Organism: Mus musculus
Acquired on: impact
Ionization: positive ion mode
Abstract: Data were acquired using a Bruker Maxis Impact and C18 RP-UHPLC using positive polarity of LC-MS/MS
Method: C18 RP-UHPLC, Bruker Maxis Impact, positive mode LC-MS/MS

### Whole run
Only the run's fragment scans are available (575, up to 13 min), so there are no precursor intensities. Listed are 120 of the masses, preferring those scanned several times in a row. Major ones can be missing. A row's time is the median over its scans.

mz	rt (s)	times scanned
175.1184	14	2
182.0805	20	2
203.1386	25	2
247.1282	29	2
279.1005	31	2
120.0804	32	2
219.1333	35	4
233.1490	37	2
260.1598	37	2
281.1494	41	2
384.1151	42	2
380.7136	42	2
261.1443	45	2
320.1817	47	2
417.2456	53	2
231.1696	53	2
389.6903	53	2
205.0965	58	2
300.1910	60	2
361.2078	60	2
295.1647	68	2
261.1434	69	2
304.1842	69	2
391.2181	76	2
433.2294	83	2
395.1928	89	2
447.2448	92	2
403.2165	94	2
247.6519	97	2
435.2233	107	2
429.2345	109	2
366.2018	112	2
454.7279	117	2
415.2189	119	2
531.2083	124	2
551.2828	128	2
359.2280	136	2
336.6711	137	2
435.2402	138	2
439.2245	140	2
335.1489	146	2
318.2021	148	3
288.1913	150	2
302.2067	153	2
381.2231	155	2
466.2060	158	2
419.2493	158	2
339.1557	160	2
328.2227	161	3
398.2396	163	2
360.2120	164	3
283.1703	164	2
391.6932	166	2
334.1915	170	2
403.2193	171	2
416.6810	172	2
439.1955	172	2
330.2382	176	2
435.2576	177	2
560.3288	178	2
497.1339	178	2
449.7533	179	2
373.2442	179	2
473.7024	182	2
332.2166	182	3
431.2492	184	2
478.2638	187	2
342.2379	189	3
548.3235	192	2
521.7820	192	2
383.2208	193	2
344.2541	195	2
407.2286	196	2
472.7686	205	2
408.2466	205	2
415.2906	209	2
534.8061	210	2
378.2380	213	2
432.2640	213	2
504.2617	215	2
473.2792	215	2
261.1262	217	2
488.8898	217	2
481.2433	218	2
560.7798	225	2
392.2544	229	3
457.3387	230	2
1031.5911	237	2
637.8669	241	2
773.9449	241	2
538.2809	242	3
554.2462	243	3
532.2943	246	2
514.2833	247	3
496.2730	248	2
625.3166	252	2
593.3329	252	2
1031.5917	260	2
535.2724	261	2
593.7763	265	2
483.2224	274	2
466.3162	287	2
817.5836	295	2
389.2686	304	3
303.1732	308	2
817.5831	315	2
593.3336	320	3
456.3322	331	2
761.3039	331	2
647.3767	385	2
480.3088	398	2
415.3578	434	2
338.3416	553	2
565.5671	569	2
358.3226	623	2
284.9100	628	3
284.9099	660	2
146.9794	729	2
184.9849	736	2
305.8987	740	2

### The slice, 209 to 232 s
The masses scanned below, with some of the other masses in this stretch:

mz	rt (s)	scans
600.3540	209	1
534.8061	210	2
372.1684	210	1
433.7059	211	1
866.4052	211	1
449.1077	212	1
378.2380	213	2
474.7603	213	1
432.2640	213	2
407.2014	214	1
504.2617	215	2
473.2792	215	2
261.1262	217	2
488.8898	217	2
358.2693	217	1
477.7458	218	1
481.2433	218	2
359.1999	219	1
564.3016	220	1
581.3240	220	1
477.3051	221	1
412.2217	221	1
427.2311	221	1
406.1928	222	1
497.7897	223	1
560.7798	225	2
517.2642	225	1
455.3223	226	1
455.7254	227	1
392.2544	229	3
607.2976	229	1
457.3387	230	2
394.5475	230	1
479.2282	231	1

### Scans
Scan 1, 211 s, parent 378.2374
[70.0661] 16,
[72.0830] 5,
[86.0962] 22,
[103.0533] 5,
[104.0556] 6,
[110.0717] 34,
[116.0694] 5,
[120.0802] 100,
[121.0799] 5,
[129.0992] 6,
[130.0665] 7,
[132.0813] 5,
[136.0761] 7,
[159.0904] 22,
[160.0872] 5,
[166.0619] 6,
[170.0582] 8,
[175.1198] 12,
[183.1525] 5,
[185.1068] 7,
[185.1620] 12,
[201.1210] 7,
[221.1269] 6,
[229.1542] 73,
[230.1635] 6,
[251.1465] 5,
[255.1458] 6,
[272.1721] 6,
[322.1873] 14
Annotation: Tentatively Phe-Leu-Val, CC(C)CC(NC(=O)C(N)Cc1ccccc1)C(=O)NC(C(=O)O)C(C)C or a related isomer (C20H31N3O4, [M+H]+).
Assigned peaks: 86.0962 C5H12N+; 103.0533 C8H7+; 110.0717 C5H8N3+; 116.0694 C5H10NO2+; 136.0761 C8H10NO+; 159.0904 C10H11N2+; 160.0872 C9H10N3+; 185.1068 C12H13N2+ (loss of C8H19NO4); 221.1269 C12H17N2O2+ (loss of C8H15NO2); 229.1542 C11H21N2O3+ (loss of C9H11NO); 230.1635 C14H20N3+ (loss of C6H12O4); 322.1873 C17H26N2O4+•

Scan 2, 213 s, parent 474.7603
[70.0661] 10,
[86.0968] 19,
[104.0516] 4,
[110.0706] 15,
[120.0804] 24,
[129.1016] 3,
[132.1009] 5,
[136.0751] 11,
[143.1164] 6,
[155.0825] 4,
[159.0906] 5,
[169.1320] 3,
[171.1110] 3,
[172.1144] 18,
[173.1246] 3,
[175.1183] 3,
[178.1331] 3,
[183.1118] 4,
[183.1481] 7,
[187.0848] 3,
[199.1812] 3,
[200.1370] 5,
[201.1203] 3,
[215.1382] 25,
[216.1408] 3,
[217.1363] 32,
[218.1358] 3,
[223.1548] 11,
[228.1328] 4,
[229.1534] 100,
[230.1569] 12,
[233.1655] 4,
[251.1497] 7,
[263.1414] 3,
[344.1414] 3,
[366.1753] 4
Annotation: By mass alone: 136.0751 C8H10NO+, 110.0706 C5H8N3+.

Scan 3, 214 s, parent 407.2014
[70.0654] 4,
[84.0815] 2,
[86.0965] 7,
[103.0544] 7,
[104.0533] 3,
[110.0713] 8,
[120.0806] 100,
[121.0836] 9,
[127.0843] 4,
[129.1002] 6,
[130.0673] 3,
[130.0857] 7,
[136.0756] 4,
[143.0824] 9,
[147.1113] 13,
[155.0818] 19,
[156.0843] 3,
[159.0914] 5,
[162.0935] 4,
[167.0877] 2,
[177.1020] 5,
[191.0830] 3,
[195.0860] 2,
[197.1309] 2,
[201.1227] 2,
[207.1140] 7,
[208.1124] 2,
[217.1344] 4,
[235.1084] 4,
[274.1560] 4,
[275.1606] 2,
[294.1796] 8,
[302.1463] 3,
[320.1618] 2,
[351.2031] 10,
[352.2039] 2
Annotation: By mass alone: 130.0857 C6H12NO2+, 110.0713 C5H8N3+, 103.0544 C8H7+, 86.0965 C5H12N+.

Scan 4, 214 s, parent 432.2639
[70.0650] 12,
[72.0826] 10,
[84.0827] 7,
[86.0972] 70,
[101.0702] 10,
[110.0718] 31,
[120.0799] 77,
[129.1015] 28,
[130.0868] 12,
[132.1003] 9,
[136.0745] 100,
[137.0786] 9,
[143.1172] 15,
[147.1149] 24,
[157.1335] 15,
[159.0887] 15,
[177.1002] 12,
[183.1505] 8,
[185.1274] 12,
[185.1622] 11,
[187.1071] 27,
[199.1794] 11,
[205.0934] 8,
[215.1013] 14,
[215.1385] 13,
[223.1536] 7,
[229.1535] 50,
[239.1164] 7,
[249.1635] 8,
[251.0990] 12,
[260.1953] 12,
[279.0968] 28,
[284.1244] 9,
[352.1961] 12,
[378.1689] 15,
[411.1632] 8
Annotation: By mass alone: 157.1335 C8H17N2O+, 143.1172 C7H15N2O+, 101.0702 C4H9N2O+, 70.0650 C4H8N+.

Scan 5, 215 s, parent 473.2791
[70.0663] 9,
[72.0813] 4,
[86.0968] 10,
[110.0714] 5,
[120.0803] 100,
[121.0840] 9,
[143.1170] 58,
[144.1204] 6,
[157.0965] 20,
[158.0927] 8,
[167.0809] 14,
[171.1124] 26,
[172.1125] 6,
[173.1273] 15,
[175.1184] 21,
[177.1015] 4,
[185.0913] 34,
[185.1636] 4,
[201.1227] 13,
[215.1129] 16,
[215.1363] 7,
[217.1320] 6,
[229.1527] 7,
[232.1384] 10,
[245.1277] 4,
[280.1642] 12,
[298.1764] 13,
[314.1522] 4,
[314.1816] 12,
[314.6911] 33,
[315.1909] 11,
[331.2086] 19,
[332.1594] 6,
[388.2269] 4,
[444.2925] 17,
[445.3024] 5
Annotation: C22H41N4O5S+; most likely C22H40N4O5S as [M+H]+. No structure assigned. This scan alone may not settle the call.
Assigned peaks: 72.0813 C4H10N+; 86.0968 C5H12N+; 110.0714 C5H8N3+; 143.1170 C7H15N2O+; 157.0965 C7H13N2O2+; 158.0927 C6H12N3O2+; 167.0809 C8H11N2O2+; 171.1124 C8H15N2O2+; 173.1273 C8H17N2O2+; 175.1184 C6H15N4O2+; 177.1015 C10H13N2O+; 185.0913 C8H13N2O3+; 201.1227 C9H17N2O3+; 215.1129 C8H15N4O3+; 217.1320 C13H17N2O+; 245.1277 C14H17N2O2+; 280.1642 C14H22N3O3+ (loss of C8H19NO2S); 298.1764 C16H26O5+•; 314.1522 C14H24N3O3S+ (loss of C8H17NO2); 314.1816 C15H26N2O5+•; 315.1909 C15H27N2O5+ (loss of C7H14N2S)

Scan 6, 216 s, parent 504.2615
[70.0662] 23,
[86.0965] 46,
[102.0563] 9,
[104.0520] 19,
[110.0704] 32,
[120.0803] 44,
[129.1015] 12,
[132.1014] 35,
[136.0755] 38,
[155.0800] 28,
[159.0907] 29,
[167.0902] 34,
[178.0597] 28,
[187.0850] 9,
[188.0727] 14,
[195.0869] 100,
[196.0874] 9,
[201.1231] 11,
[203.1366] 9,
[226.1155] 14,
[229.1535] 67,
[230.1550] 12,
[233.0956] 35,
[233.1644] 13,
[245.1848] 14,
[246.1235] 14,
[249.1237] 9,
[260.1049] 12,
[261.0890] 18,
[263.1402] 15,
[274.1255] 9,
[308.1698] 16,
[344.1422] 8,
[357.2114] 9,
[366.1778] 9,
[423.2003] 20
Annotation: Ion formula probably C24H42NO8S+. This spectrum alone may not be enough to confirm it.

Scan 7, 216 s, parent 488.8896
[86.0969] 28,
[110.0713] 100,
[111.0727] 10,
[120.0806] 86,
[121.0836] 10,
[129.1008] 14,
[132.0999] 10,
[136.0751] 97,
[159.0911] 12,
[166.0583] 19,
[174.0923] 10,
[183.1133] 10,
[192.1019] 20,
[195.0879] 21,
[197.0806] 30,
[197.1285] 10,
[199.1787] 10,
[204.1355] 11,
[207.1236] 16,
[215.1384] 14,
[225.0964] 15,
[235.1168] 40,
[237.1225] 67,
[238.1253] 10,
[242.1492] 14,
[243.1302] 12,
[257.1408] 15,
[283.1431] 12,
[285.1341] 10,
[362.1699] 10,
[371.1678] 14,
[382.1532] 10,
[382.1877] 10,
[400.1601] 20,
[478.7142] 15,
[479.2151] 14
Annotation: By mass alone: 159.0911 C10H11N2+, 136.0751 C8H10NO+.

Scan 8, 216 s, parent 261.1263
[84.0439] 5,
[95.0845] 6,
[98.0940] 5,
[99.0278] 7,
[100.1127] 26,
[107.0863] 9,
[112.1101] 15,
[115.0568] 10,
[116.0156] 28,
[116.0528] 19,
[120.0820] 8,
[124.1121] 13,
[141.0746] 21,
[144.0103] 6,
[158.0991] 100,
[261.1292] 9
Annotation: Likely 2-[(2-pentyl-1,3-thiazolidine-4-carbonyl)amino]acetic acid, CCCCCC1NC(C(=O)NCC(=O)O)CS1 or a close isomer (C11H20N2O3S, [M+H]+).
Assigned peaks: 84.0439 C4H6NO+ (loss of C7H15NO2S); 95.0845 C7H11+ (loss of C4H10N2O3S); 115.0568 C6H11S+ (loss of C5H10N2O3); 116.0156 C4H6NOS+ (loss of C7H15NO2); 116.0528 C5H10NS+ (loss of C6H11NO3); 124.1121 C8H14N+ (loss of C3H7NO3S); 144.0103 C5H6NO2S+ (loss of C6H15NO); 158.0991 C8H16NS+ (loss of C3H5NO3)

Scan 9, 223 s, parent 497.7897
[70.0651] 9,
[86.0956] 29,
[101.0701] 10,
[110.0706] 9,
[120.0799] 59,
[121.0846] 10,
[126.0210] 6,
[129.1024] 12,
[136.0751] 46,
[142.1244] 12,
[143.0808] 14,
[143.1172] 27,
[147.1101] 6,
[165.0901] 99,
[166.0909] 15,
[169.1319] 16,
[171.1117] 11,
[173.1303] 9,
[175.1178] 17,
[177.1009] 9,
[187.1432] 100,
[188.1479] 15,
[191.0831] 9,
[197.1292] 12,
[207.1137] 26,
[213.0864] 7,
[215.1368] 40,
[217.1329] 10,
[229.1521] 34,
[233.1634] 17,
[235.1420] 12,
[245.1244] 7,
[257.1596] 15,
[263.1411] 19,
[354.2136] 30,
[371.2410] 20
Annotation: By mass alone: 143.1172 C7H15N2O+, 143.0808 C6H11N2O2+, 136.0751 C8H10NO+, 110.0706 C5H8N3+, 101.0701 C4H9N2O+, 86.0956 C5H12N+, 70.0651 C4H8N+.

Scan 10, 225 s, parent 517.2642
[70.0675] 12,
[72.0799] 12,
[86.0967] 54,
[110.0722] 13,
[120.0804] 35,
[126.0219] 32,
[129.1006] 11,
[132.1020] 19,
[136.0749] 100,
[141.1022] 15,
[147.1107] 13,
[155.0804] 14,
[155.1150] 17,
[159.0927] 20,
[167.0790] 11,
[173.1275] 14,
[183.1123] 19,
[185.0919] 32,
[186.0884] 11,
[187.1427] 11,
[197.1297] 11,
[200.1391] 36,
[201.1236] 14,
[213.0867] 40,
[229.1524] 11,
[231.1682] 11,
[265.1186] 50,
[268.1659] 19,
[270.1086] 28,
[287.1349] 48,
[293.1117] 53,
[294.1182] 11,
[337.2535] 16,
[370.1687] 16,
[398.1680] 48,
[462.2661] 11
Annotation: By mass alone: 173.1275 C8H17N2O2+, 141.1022 C7H13N2O+, 136.0749 C8H10NO+, 132.1020 C6H14NO2+, 86.0967 C5H12N+, 72.0799 C4H10N+.

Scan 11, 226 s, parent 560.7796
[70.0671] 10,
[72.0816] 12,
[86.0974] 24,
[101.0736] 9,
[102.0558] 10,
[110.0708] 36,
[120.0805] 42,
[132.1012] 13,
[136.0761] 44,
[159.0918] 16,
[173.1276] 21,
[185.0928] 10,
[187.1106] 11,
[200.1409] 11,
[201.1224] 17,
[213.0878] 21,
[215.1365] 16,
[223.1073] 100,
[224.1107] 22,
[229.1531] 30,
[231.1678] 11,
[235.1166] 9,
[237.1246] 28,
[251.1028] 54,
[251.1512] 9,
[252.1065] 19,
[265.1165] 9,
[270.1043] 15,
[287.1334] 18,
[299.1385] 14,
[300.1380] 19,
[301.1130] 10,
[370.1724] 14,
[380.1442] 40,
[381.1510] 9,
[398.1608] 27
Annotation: By mass alone: 173.1276 C8H17N2O2+, 132.1012 C6H14NO2+, 110.0708 C5H8N3+.

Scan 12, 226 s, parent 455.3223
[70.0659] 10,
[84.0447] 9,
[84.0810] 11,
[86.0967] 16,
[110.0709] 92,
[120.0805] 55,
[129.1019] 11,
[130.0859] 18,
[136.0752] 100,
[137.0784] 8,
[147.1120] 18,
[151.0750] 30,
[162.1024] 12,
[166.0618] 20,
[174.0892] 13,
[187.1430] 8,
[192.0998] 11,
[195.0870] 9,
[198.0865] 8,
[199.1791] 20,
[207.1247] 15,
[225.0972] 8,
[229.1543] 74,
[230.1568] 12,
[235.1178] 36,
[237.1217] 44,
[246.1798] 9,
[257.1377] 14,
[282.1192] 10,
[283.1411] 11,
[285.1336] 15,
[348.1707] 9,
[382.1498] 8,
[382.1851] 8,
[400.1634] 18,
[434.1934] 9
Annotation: C23H43N4O5+; most likely C23H42N4O5 as [M+H]+. No structure assigned. This scan alone may not settle the call.
Assigned peaks: 84.0447 C4H6NO+; 84.0810 C5H10N+; 86.0967 C5H12N+; 110.0709 C5H8N3+; 130.0859 C6H12NO2+; 136.0752 C8H10NO+; 147.1120 C6H15N2O2+; 151.0750 C9H11O2+; 162.1024 C9H12N3+; 166.0618 C9H10O3+•; 174.0892 C9H10N4+•; 187.1430 C9H19N2O2+; 192.0998 C9H12N4O+•; 195.0870 C8H11N4O2+; 198.0865 C8H12N3O3+; 199.1791 C11H23N2O+; 207.1247 C12H17NO2+•; 225.0972 C9H13N4O3+; 229.1543 C11H21N2O3+; 235.1178 C11H15N4O2+; 237.1217 C12H17N2O3+; 246.1798 C11H24N3O3+; 257.1377 C13H21O5+ (loss of C10H22N4); 283.1411 C14H21NO5+•

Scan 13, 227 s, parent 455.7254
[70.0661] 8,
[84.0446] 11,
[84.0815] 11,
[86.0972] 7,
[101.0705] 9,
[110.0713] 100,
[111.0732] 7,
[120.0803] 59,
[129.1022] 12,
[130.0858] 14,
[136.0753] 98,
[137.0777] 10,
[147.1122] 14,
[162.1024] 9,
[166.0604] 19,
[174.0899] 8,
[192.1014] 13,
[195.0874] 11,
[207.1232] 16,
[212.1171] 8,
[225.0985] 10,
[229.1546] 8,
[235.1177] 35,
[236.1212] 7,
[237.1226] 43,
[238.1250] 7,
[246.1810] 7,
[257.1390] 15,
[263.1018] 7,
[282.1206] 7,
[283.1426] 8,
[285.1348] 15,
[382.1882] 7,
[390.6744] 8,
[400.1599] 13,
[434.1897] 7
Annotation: By mass alone: 147.1122 C6H15N2O2+, 136.0753 C8H10NO+, 130.0858 C6H12NO2+, 101.0705 C4H9N2O+, 84.0446 C4H6NO+.

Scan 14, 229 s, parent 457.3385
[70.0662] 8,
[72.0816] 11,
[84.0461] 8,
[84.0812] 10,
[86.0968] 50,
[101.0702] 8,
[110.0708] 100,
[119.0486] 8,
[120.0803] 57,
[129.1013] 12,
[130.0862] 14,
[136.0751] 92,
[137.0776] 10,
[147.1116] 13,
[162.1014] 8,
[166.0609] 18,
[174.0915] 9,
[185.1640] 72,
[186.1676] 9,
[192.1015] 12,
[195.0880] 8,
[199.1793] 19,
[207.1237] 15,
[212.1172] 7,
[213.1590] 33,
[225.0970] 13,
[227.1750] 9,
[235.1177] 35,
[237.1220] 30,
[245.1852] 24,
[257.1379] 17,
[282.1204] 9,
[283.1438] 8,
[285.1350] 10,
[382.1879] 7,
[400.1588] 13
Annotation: C23H45N4O5+; most likely C23H44N4O5 as [M+H]+. No structure assigned. This scan alone may not settle the call.
Assigned peaks: 84.0812 C5H10N+; 86.0968 C5H12N+; 101.0702 C4H9N2O+; 110.0708 C5H8N3+; 119.0486 C8H7O+; 130.0862 C6H12NO2+; 136.0751 C8H10NO+; 147.1116 C6H15N2O2+; 162.1014 C9H12N3+; 166.0609 C7H8N3O2+; 174.0915 C11H12NO+; 185.1640 C10H21N2O+; 192.1015 C11H14NO2+; 199.1793 C11H23N2O+; 207.1237 C10H15N4O+; 212.1172 C13H14N3+; 213.1590 C11H21N2O2+; 225.0970 C9H13N4O3+; 227.1750 C12H23N2O2+; 235.1177 C11H15N4O2+; 237.1220 C12H17N2O3+; 245.1852 C12H25N2O3+; 257.1379 C13H21O5+

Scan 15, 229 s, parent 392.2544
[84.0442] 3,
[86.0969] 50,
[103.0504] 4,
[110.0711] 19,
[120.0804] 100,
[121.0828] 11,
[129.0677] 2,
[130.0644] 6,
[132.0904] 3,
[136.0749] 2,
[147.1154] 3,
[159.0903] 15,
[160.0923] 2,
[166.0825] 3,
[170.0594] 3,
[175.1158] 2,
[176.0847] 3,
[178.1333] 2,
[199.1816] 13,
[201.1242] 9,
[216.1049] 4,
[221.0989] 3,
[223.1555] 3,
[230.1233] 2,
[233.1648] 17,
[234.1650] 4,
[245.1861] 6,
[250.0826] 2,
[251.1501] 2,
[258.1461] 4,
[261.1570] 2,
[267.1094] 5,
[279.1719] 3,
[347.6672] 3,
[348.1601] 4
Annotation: Tentatively Phe-Leu-Ile, CCC(C)C(NC(=O)C(CC(C)C)NC(=O)C(N)Cc1ccccc1)C(=O)O or a related isomer (C21H33N3O4, [M+H]+). Likely class: Polypeptides.
Assigned peaks: 86.0969 C5H12N+; 103.0504 C3H7N2O2+; 110.0711 C5H8N3+; 130.0644 C9H8N+; 159.0903 C10H11N2+; 233.1648 C14H21N2O+ (loss of C7H13NO3); 245.1861 C12H25N2O3+ (loss of C9H9NO)

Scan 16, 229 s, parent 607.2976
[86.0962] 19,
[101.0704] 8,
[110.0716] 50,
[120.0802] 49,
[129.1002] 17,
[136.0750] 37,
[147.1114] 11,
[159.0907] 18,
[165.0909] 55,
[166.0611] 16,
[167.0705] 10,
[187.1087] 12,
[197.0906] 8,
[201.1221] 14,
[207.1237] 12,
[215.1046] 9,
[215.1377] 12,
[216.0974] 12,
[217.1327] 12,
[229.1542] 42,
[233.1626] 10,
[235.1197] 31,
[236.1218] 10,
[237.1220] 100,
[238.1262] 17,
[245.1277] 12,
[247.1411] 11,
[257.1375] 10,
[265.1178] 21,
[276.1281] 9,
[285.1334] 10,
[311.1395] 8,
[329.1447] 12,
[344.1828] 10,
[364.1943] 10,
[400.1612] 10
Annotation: By mass alone: 165.0909 C10H13O2+, 159.0907 C10H11N2+, 136.0750 C8H10NO+, 101.0704 C4H9N2O+, 86.0962 C5H12N+.

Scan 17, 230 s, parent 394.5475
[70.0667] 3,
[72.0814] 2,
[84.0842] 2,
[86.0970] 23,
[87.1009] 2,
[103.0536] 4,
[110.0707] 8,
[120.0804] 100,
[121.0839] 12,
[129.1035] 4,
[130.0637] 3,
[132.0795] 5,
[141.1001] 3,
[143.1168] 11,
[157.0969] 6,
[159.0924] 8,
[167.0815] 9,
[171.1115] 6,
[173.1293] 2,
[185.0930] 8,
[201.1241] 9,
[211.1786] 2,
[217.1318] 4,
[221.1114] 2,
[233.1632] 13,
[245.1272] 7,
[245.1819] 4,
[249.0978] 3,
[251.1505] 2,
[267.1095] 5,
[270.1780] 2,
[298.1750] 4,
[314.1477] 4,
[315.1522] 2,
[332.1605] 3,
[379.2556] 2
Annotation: By mass alone: 167.0815 C8H11N2O2+, 157.0969 C7H13N2O2+, 110.0707 C5H8N3+.

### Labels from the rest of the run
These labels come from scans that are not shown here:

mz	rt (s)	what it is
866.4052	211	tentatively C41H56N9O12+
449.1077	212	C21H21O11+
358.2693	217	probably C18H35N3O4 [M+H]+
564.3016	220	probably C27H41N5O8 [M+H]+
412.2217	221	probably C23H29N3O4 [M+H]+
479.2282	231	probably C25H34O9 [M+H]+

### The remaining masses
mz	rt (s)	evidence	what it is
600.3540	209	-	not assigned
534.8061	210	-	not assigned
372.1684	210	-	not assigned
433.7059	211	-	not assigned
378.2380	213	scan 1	tentatively Phe-Leu-Val or an isomer, C20H31N3O4 [M+H]+
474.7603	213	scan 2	not assigned
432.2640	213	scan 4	not assigned
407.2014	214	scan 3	not assigned
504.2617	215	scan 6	tentatively C24H42NO8S+
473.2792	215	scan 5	probably C22H40N4O5S [M+H]+
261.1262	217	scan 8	likely 2-[(2-pentyl-1,3-thiazolidine-4-carbonyl)amino]acetic acid or an isomer, C11H20N2O3S [M+H]+
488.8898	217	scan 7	not assigned
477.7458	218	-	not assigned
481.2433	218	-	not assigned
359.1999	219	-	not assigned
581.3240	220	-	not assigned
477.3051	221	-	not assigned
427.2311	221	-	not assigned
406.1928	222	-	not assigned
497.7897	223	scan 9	not assigned
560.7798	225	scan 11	not assigned
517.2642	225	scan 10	not assigned
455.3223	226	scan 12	probably C23H42N4O5 [M+H]+
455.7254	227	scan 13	not assigned
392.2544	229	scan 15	tentatively Phe-Leu-Ile or an isomer, C21H33N3O4 [M+H]+
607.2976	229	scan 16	not assigned
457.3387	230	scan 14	probably C23H44N4O5 [M+H]+
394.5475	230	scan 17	not assigned